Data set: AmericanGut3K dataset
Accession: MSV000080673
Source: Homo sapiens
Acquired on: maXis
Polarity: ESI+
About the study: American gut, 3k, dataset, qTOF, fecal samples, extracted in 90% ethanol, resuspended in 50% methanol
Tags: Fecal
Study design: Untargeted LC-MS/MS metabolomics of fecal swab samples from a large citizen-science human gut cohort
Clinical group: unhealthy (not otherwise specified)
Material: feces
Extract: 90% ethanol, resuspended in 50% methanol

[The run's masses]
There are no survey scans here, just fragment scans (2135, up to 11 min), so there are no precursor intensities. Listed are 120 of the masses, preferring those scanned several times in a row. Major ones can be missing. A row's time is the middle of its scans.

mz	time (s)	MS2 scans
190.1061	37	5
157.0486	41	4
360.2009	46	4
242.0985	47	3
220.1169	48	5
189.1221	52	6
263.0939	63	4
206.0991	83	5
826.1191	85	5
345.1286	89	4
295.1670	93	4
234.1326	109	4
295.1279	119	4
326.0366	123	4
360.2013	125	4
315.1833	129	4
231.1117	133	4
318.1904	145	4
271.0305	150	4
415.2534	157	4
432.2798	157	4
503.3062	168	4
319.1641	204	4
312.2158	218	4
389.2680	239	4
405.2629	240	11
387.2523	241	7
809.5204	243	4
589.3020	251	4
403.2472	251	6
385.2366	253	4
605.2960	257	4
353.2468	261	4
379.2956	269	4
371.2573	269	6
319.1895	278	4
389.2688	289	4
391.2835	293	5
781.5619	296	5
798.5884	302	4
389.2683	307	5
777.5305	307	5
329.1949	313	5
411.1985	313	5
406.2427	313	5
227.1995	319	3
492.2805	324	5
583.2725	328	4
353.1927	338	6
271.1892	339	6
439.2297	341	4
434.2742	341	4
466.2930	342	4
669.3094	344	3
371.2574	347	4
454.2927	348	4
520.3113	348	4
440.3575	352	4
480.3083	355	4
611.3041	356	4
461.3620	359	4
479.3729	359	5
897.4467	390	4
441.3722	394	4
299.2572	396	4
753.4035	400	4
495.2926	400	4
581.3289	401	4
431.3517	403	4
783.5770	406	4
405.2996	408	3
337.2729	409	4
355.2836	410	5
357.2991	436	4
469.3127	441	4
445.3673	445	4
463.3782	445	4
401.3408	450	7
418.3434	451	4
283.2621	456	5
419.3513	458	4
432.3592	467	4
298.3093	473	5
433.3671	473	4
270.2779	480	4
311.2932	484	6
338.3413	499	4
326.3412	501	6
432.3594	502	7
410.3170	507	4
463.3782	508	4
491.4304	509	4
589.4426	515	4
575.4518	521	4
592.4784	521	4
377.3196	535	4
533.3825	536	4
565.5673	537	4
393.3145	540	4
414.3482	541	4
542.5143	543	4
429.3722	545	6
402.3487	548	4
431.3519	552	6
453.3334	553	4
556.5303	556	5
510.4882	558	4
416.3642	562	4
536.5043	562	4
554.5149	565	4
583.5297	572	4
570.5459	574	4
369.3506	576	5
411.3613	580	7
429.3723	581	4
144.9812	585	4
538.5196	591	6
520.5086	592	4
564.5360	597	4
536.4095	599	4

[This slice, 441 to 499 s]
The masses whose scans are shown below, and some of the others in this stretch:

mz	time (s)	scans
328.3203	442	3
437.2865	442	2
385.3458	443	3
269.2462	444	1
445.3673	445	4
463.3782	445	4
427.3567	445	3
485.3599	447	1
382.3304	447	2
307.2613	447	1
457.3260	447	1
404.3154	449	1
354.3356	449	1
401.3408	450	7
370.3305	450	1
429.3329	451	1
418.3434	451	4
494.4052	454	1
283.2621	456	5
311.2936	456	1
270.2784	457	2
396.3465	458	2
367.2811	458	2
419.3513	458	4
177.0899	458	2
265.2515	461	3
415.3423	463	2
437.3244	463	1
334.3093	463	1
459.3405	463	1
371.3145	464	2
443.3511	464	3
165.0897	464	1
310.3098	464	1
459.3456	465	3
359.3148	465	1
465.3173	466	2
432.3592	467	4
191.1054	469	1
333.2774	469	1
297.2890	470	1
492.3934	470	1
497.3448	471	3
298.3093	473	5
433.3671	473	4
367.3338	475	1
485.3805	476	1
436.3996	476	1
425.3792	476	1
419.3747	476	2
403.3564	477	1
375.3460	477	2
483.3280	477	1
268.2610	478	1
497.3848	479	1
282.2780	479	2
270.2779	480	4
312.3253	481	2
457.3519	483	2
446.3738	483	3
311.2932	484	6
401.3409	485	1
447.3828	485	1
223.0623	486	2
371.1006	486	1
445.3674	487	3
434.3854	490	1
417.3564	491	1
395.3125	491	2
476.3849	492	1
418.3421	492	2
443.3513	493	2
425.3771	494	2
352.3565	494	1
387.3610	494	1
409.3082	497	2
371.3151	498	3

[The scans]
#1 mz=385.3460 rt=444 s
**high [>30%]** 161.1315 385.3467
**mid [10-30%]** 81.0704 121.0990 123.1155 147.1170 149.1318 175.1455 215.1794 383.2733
The ion is C27H45O+.
Candidates, with the chance of each:
  CC(CO)CCCC(C)C1CCC2C3=CC=C4CCCCC4(C)C3CCC21C as [M+H]+ (0.22)
  26-hydroxycholesterol, CC(CO)CCCC(C)C1CCC2C3CC=C4CC(O)CCC4(C)C3CCC12C as [M+H-H2O]+ (0.16)
  not listed (0.62)
Peak formulas, by exact mass:
  81.0704 C6H9+
  123.1155 C9H15+
  147.1170 C11H15+
  149.1318 C11H17+
  161.1315 C12H17+
  215.1794 C16H23+
  385.3467 C27H45O+ precursor

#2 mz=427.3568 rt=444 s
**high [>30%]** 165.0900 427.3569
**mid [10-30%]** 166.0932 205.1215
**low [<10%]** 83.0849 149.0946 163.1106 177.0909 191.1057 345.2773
The ion is C29H47O2+.
Candidates for C29H46O2 [M+H]+, with the chance of each:
  CC(C)=CCCC(C)=CCCC(C)CCCC1(C)CCc2c(C)c(O)c(C)c(C)c2O1 (0.27)
  CC(C)=CCCC(C)=CCCC(C)=CCCC(C)CCc1c(C)c(O)c(C)c(C)c1O (0.06)
  not listed (0.67)
Peak formulas, by exact mass:
  83.0849 C6H11+
  149.0946 C10H13O+
  163.1106 C11H15O+
  165.0900 C10H13O2+
  177.0909 C11H13O2+
  191.1057 C12H15O2+
  205.1215 C13H17O2+
  345.2773 C23H37O2+ (loss of C6H10)
  427.3569 C29H47O2+ precursor

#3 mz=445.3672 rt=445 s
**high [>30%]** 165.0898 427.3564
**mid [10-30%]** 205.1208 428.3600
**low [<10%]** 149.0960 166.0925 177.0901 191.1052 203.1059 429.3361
The ion is C29H49O3+.
Peak formulas, by exact mass:
  149.0960 C10H13O+
  165.0898 C10H13O2+
  177.0901 C11H13O2+
  191.1052 C12H15O2+
  203.1059 C13H15O2+
  205.1208 C13H17O2+
  427.3564 C29H47O2+ (loss of H2O)
  429.3361 C28H45O3+ (loss of CH4)

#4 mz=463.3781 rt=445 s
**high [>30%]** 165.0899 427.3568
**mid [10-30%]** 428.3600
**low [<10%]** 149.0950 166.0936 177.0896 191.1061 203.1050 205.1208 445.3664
[M+H]+ of C29H50O4; a weak lead is Cc1c(C)c2c(c(C)c1O)CCC(C)(CCCC(C)CCCC(C)(O)CCCC(C)(C)O)O2 or something close to it.
Candidates for C29H50O4 [M+H]+, with the chance of each:
  Cc1c(C)c2c(c(C)c1O)CCC(C)(CCCC(C)CCCC(C)(O)CCCC(C)(C)O)O2 (0.37)
  CC1=C(C)C(=O)C(CCC(C)(O)CCCC(C)CCCC(C)CCCC(C)(C)O)=C(C)C1=O (0.10)
  Cc1c(C)c2c(c(C)c1O)CCC(C)(CCCC(C)CC(O)CC(C)CCCC(C)(C)O)O2 (0.09)
  Cc1c(C)c2c(c(C)c1O)CC(O)C(C)(CCCC(C)CCCC(C)CCCC(C)CO)O2 (in silico) (0.04)
  not listed (0.40)
Peak formulas, by exact mass:
  149.0950 C10H13O+
  165.0899 C10H13O2+
  177.0896 C11H13O2+
  191.1061 C12H15O2+
  203.1050 C13H15O2+
  205.1208 C13H17O2+
  427.3568 C29H47O2+ (loss of 2 H2O)

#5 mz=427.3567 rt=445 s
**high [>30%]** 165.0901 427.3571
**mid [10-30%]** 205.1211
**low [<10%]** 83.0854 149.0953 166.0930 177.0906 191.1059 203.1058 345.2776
The ion is C29H47O2+. Likely class: Prenol lipids.
Peak formulas, by exact mass:
  83.0854 C6H11+
  149.0953 C10H13O+
  165.0901 C10H13O2+
  177.0906 C11H13O2+
  191.1059 C12H15O2+
  203.1058 C13H15O2+
  205.1211 C13H17O2+
  345.2776 C23H37O2+ (loss of C6H10)
  427.3571 C29H47O2+ precursor

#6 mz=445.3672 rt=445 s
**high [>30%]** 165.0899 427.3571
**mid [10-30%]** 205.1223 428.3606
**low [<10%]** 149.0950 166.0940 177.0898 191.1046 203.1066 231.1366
Appears at about the same time as scan 4, and together they fit one molecule, C29H50O4, as [M+H]+ there and [M+H-H2O]+ here. So this ion is probably C29H49O3+.
Peak formulas, by exact mass:
  149.0950 C10H13O+
  165.0899 C10H13O2+
  177.0898 C11H13O2+
  191.1046 C12H15O2+
  203.1066 C13H15O2+
  205.1223 C13H17O2+
  231.1366 C15H19O2+
  427.3571 C29H47O2+ (loss of H2O)

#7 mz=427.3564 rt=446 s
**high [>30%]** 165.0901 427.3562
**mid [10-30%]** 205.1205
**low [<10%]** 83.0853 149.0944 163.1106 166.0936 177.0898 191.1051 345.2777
The ion is C29H47O2+.
Peak formulas, by exact mass:
  83.0853 C6H11+
  149.0944 C10H13O+
  163.1106 C11H15O+
  165.0901 C10H13O2+
  177.0898 C11H13O2+
  191.1051 C12H15O2+
  205.1205 C13H17O2+
  345.2777 C23H37O2+ (loss of C6H10)
  427.3562 C29H47O2+ precursor

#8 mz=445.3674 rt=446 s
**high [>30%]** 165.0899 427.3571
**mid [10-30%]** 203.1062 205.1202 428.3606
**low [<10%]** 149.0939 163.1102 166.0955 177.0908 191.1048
Elutes with scan 4, and the two masses fit one molecule, C29H50O4, as [M+H]+ there and [M+H-H2O]+ here. That would make the ion C29H49O3+.
Peak formulas, by exact mass:
  149.0939 C10H13O+
  163.1102 C11H15O+
  165.0899 C10H13O2+
  177.0908 C11H13O2+
  191.1048 C12H15O2+
  203.1062 C13H15O2+
  205.1202 C13H17O2+
  427.3571 C29H47O2+ (loss of H2O)

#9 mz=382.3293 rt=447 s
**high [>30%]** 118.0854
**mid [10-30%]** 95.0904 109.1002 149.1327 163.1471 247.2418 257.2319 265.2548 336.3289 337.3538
C23H44NO3+; most likely C23H43NO3 as [M+H]+. No structure assigned.
Peak formulas, by exact mass:
  109.1002 C8H13+
  118.0854 C5H12NO2+
  149.1327 C11H17+
  163.1471 C12H19+
  247.2418 C18H31+

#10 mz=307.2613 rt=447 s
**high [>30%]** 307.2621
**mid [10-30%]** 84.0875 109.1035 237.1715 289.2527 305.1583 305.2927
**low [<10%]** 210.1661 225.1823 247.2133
The ion is C20H35O2+. This scan alone may not settle the call.

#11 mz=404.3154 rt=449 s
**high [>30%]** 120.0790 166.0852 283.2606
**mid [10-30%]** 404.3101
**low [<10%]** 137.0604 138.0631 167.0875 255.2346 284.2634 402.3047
Comes out with scan 9, and the two masses fit one molecule, C23H43NO3, as [M+H]+ there and [M+Na]+ here. Without that clue: [M+H]+ of C25H41NO3. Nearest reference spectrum Phe-C16:0, CCCCCCCCCCCCCCCC(=O)NC(Cc1ccccc1)C(=O)O; the fit is partial, so an isomer is as likely. Chain isomers are possible.
Peak formulas, by exact mass:
  120.0790 C8H10N+
  166.0852 C9H12NO2+
  283.2606 C18H35O2+
  404.3101 C25H42NO3+ precursor

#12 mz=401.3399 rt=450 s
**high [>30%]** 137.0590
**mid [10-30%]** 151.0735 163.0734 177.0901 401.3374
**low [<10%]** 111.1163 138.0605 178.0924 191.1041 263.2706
The ion is C27H45O2+. Likely class: Prenol lipids.
Peak formulas, by exact mass:
  137.0590 C8H9O2+
  151.0735 C9H11O2+
  163.0734 C10H11O2+
  177.0901 C11H13O2+
  191.1041 C12H15O2+
  263.2706 C19H35+
  401.3374 C27H45O2+ precursor

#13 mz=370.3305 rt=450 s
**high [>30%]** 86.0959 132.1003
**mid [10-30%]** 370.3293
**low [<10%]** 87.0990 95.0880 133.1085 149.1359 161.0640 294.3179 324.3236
C22H44NO3+; most likely C22H43NO3 as [M+H]+. No structure assigned.
Candidates for C22H43NO3 [M+H]+, with the chance of each:
  Leu-C16:0, CCCCCCCCCCCCCCCC(=O)NC(CC(C)C)C(=O)O (0.39)
  N-Palmitoyl isoleucine, CCCCCCCCCCCCCCCC(=O)NC(C(=O)O)C(C)CC (0.15)
  not listed (0.46)
Peak formulas, by exact mass:
  86.0959 C5H12N+
  132.1003 C6H14NO2+
  324.3236 C21H42NO+ (loss of CH2O2)
  370.3293 C22H44NO3+ precursor

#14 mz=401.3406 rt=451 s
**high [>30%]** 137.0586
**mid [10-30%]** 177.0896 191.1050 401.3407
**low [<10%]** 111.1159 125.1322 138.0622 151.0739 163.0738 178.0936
The ion is C27H45O2+.
Peak formulas, by exact mass:
  137.0586 C8H9O2+
  151.0739 C9H11O2+
  163.0738 C10H11O2+
  177.0896 C11H13O2+
  191.1050 C12H15O2+
  401.3407 C27H45O2+ precursor

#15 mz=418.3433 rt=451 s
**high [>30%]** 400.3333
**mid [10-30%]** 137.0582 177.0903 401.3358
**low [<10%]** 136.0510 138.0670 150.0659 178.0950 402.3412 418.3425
Ion formula probably C25H44N3O2+. This scan alone may not settle the call.
Peak formulas, by exact mass:
  137.0582 C8H9O2+
  177.0903 C11H13O2+
  400.3333 C25H42N3O+ (loss of H2O)
  418.3425 C25H44N3O2+ precursor

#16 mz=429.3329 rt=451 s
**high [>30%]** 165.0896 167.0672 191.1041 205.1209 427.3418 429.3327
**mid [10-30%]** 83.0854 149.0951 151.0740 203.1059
Low-mass fragments fit 83.0854 C6H11+. Formula: undetermined. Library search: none.

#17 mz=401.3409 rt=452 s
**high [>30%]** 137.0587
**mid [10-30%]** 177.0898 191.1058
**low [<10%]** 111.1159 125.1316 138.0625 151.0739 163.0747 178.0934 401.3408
The ion is C27H45O2+.
Peak formulas, by exact mass:
  137.0587 C8H9O2+
  151.0739 C9H11O2+
  163.0747 C10H11O2+
  177.0898 C11H13O2+
  191.1058 C12H15O2+
  401.3408 C27H45O2+ precursor

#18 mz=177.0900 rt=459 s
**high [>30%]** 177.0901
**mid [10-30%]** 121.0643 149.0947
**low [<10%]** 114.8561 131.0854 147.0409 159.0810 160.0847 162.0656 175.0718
C11H13O2+; most likely C11H12O2 as [M+H]+. No structure assigned.
Candidates for C11H12O2 [M+H]+, with the chance of each:
  7-Methoxy-3,4-dihydro-1(2H)-naphthalenone, COc1ccc2c(c1)C(=O)CCC2 (0.29)
  6-Methoxy-1-tetralone, COc1ccc2c(c1)CCCC2=O (0.11)
  3-(4-methoxyphenyl)-2-methylprop-2-enal, COc1ccc(C=C(C)C=O)cc1 (0.09)
  not listed (0.51)
Peak formulas, by exact mass:
  121.0643 C8H9O+ (loss of C3H4O)
  131.0854 C10H11+ (loss of CH2O2)
  149.0947 C10H13O+ (loss of CO)
  177.0901 C11H13O2+ precursor

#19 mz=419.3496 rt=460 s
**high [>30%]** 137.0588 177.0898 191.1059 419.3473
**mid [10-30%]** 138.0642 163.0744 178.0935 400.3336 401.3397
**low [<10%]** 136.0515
The ion is C27H47O3+.
Peak formulas, by exact mass:
  137.0588 C8H9O2+
  163.0744 C10H11O2+
  177.0898 C11H13O2+
  191.1059 C12H15O2+
  401.3397 C27H45O2+ (loss of H2O)
  419.3473 C27H47O3+ precursor

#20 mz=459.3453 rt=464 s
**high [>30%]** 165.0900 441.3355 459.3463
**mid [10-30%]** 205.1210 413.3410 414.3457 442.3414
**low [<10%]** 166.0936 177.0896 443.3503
The ion is C29H47O4+.
Peak formulas, by exact mass:
  165.0900 C10H13O2+
  177.0896 C11H13O2+
  205.1210 C13H17O2+
  413.3410 C28H45O2+ (loss of CH2O2)
  441.3355 C29H45O3+ (loss of H2O)
  459.3463 C29H47O4+ precursor

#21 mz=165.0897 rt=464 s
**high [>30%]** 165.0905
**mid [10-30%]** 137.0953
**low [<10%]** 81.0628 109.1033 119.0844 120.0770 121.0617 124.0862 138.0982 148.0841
Ion formula probably C10H13O2+. Possibly formed in the source.
Peak formulas, by exact mass:
  119.0844 C9H11+ (loss of CH2O2)
  137.0953 C9H13O+ (loss of CO)
  165.0905 C10H13O2+ precursor

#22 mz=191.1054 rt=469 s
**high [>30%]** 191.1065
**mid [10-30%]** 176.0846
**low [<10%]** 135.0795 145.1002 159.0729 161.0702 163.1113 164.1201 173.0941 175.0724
Ion formula probably C12H15O2+.

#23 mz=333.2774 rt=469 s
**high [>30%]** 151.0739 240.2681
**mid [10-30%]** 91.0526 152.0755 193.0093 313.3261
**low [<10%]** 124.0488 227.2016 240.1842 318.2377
The ion is C22H37O2+. This scan alone may not settle the call.
Peak formulas, by exact mass:
  91.0526 C7H7+
  151.0739 C9H11O2+

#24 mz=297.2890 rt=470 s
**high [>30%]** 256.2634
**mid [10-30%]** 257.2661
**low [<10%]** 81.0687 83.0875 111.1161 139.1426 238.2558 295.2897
Ion formula probably C18H37N2O+. This ion alone may not settle the call.
Peak formulas, by exact mass:
  256.2634 C16H34NO+ (loss of C2H3N)

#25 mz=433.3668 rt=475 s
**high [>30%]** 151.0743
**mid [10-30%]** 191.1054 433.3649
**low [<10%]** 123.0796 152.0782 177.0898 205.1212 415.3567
C28H49O3+; most likely C28H48O3 as [M+H]+. No structure assigned. Likely class: Prenol lipids.
Peak formulas, by exact mass:
  151.0743 C9H11O2+
  191.1054 C12H15O2+
  205.1212 C13H17O2+
  415.3567 C28H47O2+ (loss of H2O)
  433.3649 C28H49O3+ precursor

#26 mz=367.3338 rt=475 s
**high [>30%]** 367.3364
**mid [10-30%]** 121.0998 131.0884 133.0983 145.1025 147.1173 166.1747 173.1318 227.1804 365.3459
The ion is C27H43+. This scan alone may not settle the call.

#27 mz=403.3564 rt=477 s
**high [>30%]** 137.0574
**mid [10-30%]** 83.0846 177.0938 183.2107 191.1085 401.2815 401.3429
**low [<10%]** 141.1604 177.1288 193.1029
Ion formula probably C27H47O2+. Much of the strong signal is not assigned to this ion.

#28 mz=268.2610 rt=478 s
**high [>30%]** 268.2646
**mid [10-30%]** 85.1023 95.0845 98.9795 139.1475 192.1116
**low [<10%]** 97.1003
Ion formula probably C17H34NO+. This scan alone may not settle the call.

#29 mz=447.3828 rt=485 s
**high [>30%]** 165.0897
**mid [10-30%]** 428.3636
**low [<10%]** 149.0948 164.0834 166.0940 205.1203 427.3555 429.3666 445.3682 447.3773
[M+H]+ of C29H50O3; a weak lead is Cc1c(C)c2c(c(C)c1O)CCC(C)(CCCC(C)CC(O)CC(C)CCCC(C)C)O2 or something close to it. Likely class: Prenol lipids.
Peak formulas, by exact mass:
  165.0897 C10H13O2+
  447.3773 C29H51O3+ precursor

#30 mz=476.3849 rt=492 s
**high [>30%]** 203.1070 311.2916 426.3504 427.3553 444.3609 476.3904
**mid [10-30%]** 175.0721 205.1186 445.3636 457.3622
Tentative formulas, best first: C26H55NO4P+ 0.25. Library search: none.

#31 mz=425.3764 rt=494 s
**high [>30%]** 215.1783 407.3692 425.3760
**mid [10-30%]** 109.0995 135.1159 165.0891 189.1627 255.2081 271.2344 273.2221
The ion is C30H49O+.
Candidates for C30H50O2 [M+H-H2O]+, with the chance of each:
  Betulin, C=C(C)C1CCC2(CO)CCC3(C)C(CCC4C5(C)CCC(O)C(C)(C)C5CCC43C)C12 (0.15)
  not listed (0.85)
Peak formulas, by exact mass:
  109.0995 C8H13+
  135.1159 C10H15+
  189.1627 C14H21+
  215.1783 C16H23+
  255.2081 C19H27+
  273.2221 C19H29O+
  425.3760 C30H49O+ precursor

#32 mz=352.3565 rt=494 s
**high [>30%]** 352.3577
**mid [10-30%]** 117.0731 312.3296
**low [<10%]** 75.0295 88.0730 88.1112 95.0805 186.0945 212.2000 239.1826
Ion formula probably C23H46NO+. This ion alone may not settle the call.

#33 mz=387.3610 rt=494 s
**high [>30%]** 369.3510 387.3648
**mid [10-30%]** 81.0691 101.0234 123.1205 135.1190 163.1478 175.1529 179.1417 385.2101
Precursor loses H2O to 369.3510. Low-mass fragments fit 163.1478 C12H19+. Formula: undetermined. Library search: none.

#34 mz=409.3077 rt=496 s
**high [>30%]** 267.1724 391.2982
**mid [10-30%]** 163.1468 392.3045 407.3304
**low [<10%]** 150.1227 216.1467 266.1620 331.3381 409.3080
Ion formula probably C28H41O2+. This scan alone may not settle the call.
Peak formulas, by exact mass:
  163.1468 C12H19+
  267.1724 C19H23O+
  391.2982 C28H39O+ (loss of H2O)
  409.3080 C28H41O2+ precursor

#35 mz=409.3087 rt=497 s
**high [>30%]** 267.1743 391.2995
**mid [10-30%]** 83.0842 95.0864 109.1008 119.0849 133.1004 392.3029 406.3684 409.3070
Ion formula probably C28H41O2+.
Peak formulas, by exact mass:
  83.0842 C6H11+
  95.0864 C7H11+
  109.1008 C8H13+
  119.0849 C9H11+
  133.1004 C10H13+
  267.1743 C19H23O+
  391.2995 C28H39O+ (loss of H2O)
  409.3070 C28H41O2+ precursor

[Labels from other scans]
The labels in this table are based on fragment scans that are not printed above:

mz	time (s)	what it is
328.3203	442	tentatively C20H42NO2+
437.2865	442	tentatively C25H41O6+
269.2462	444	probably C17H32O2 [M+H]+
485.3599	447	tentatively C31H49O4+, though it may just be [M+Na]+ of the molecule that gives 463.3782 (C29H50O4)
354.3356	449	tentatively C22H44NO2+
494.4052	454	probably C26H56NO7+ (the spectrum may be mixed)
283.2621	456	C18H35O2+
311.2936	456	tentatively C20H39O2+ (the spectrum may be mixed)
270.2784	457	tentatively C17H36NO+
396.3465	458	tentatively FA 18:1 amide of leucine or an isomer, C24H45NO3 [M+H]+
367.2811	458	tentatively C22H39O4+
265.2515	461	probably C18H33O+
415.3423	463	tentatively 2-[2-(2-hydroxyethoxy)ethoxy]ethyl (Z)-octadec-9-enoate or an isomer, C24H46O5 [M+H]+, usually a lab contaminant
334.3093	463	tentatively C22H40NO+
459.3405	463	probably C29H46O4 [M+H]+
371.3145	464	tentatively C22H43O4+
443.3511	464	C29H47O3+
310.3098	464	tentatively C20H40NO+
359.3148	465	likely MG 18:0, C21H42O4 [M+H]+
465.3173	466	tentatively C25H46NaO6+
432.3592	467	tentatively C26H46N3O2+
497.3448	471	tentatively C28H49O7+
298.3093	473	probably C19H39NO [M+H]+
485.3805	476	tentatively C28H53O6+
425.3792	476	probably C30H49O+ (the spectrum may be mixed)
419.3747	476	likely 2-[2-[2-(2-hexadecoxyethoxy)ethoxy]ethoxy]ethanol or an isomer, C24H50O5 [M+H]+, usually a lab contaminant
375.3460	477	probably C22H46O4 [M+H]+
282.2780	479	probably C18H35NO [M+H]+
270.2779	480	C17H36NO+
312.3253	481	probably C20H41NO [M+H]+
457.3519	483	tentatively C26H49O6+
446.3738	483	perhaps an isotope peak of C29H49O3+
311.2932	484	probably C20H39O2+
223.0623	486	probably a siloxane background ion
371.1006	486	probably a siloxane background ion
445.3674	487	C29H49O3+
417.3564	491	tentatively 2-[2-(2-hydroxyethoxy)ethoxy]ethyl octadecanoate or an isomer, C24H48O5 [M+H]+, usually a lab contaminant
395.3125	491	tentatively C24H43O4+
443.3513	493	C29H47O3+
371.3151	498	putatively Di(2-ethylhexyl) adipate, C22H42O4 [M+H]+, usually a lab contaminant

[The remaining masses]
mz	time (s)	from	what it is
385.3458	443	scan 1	C27H45O+
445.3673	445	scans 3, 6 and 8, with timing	probably [M+H-H2O]+ of the molecule that gives 463.3782 (C29H50O4)
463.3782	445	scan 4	tentatively Cc1c(C)c2c(c(C)c1O)CCC(C)(CCCC(C)CCCC(C)(O)CCCC(C)(C)O)O2 or an isomer, C29H50O4 [M+H]+
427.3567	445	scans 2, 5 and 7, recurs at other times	C29H47O2+ (perhaps background, or a peak's tail)
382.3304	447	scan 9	probably C23H43NO3 [M+H]+
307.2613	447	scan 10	probably C20H35O2+
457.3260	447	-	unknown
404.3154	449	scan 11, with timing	tentatively Phe-C16:0 or an isomer, C25H41NO3 [M+H]+, though it may just be [M+Na]+ of the molecule that gives 382.3304 (C23H43NO3)
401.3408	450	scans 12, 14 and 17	C27H45O2+
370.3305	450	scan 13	probably C22H43NO3 [M+H]+
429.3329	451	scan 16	unknown
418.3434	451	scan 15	tentatively C25H44N3O2+
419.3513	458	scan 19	C27H47O3+
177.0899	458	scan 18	probably C11H12O2 [M+H]+
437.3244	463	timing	probably [M+Na]+ of the molecule that gives 415.3423 (C24H46O5), usually a lab contaminant
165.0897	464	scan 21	tentatively C10H13O2+
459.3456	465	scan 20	C29H47O4+
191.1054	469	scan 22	tentatively C12H15O2+
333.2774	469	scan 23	probably C22H37O2+
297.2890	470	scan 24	tentatively C18H37N2O+
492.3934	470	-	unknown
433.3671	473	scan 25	probably C28H48O3 [M+H]+
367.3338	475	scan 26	probably C27H43+
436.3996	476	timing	probably [M+NH4]+ of the molecule that gives 419.3747 (C24H50O5), usually a lab contaminant
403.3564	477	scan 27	tentatively C27H47O2+ (the spectrum may be mixed)
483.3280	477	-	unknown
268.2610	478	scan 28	tentatively C17H34NO+
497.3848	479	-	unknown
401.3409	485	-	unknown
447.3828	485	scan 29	tentatively Cc1c(C)c2c(c(C)c1O)CCC(C)(CCCC(C)CC(O)CC(C)CCCC(C)C)O2 or an isomer, C29H50O3 [M+H]+
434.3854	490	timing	probably [M+NH4]+ of the molecule that gives 417.3564 (C24H48O5), usually a lab contaminant
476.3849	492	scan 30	unknown
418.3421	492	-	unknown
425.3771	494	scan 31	C30H49O+
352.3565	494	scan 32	tentatively C23H46NO+
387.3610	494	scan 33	unknown
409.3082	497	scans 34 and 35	tentatively C28H41O2+

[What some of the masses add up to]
- At 445 s, 2 masses probably come from one molecule, tentatively Cc1c(C)c2c(c(C)c1O)CCC(C)(CCCC(C)CCCC(C)(O)CCCC(C)(C)O)O2 or an isomer (C29H50O4): 463.3782 [M+H]+ and 445.3673 [M+H-H2O]+.
- At 463 s, 2 masses probably come from one molecule, tentatively 2-[2-(2-hydroxyethoxy)ethoxy]ethyl (Z)-octadec-9-enoate or an isomer (C24H46O5), usually a lab contaminant: 415.3423 [M+H]+ and 437.3244 [M+Na]+.
- At 476 s, 2 masses probably come from one molecule, likely 2-[2-[2-(2-hexadecoxyethoxy)ethoxy]ethoxy]ethanol or an isomer (C24H50O5), usually a lab contaminant: 419.3747 [M+H]+ and 436.3996 [M+NH4]+.
- At 491 s, 2 masses probably come from one molecule, tentatively 2-[2-(2-hydroxyethoxy)ethoxy]ethyl octadecanoate or an isomer (C24H48O5), usually a lab contaminant: 417.3564 [M+H]+ and 434.3854 [M+NH4]+.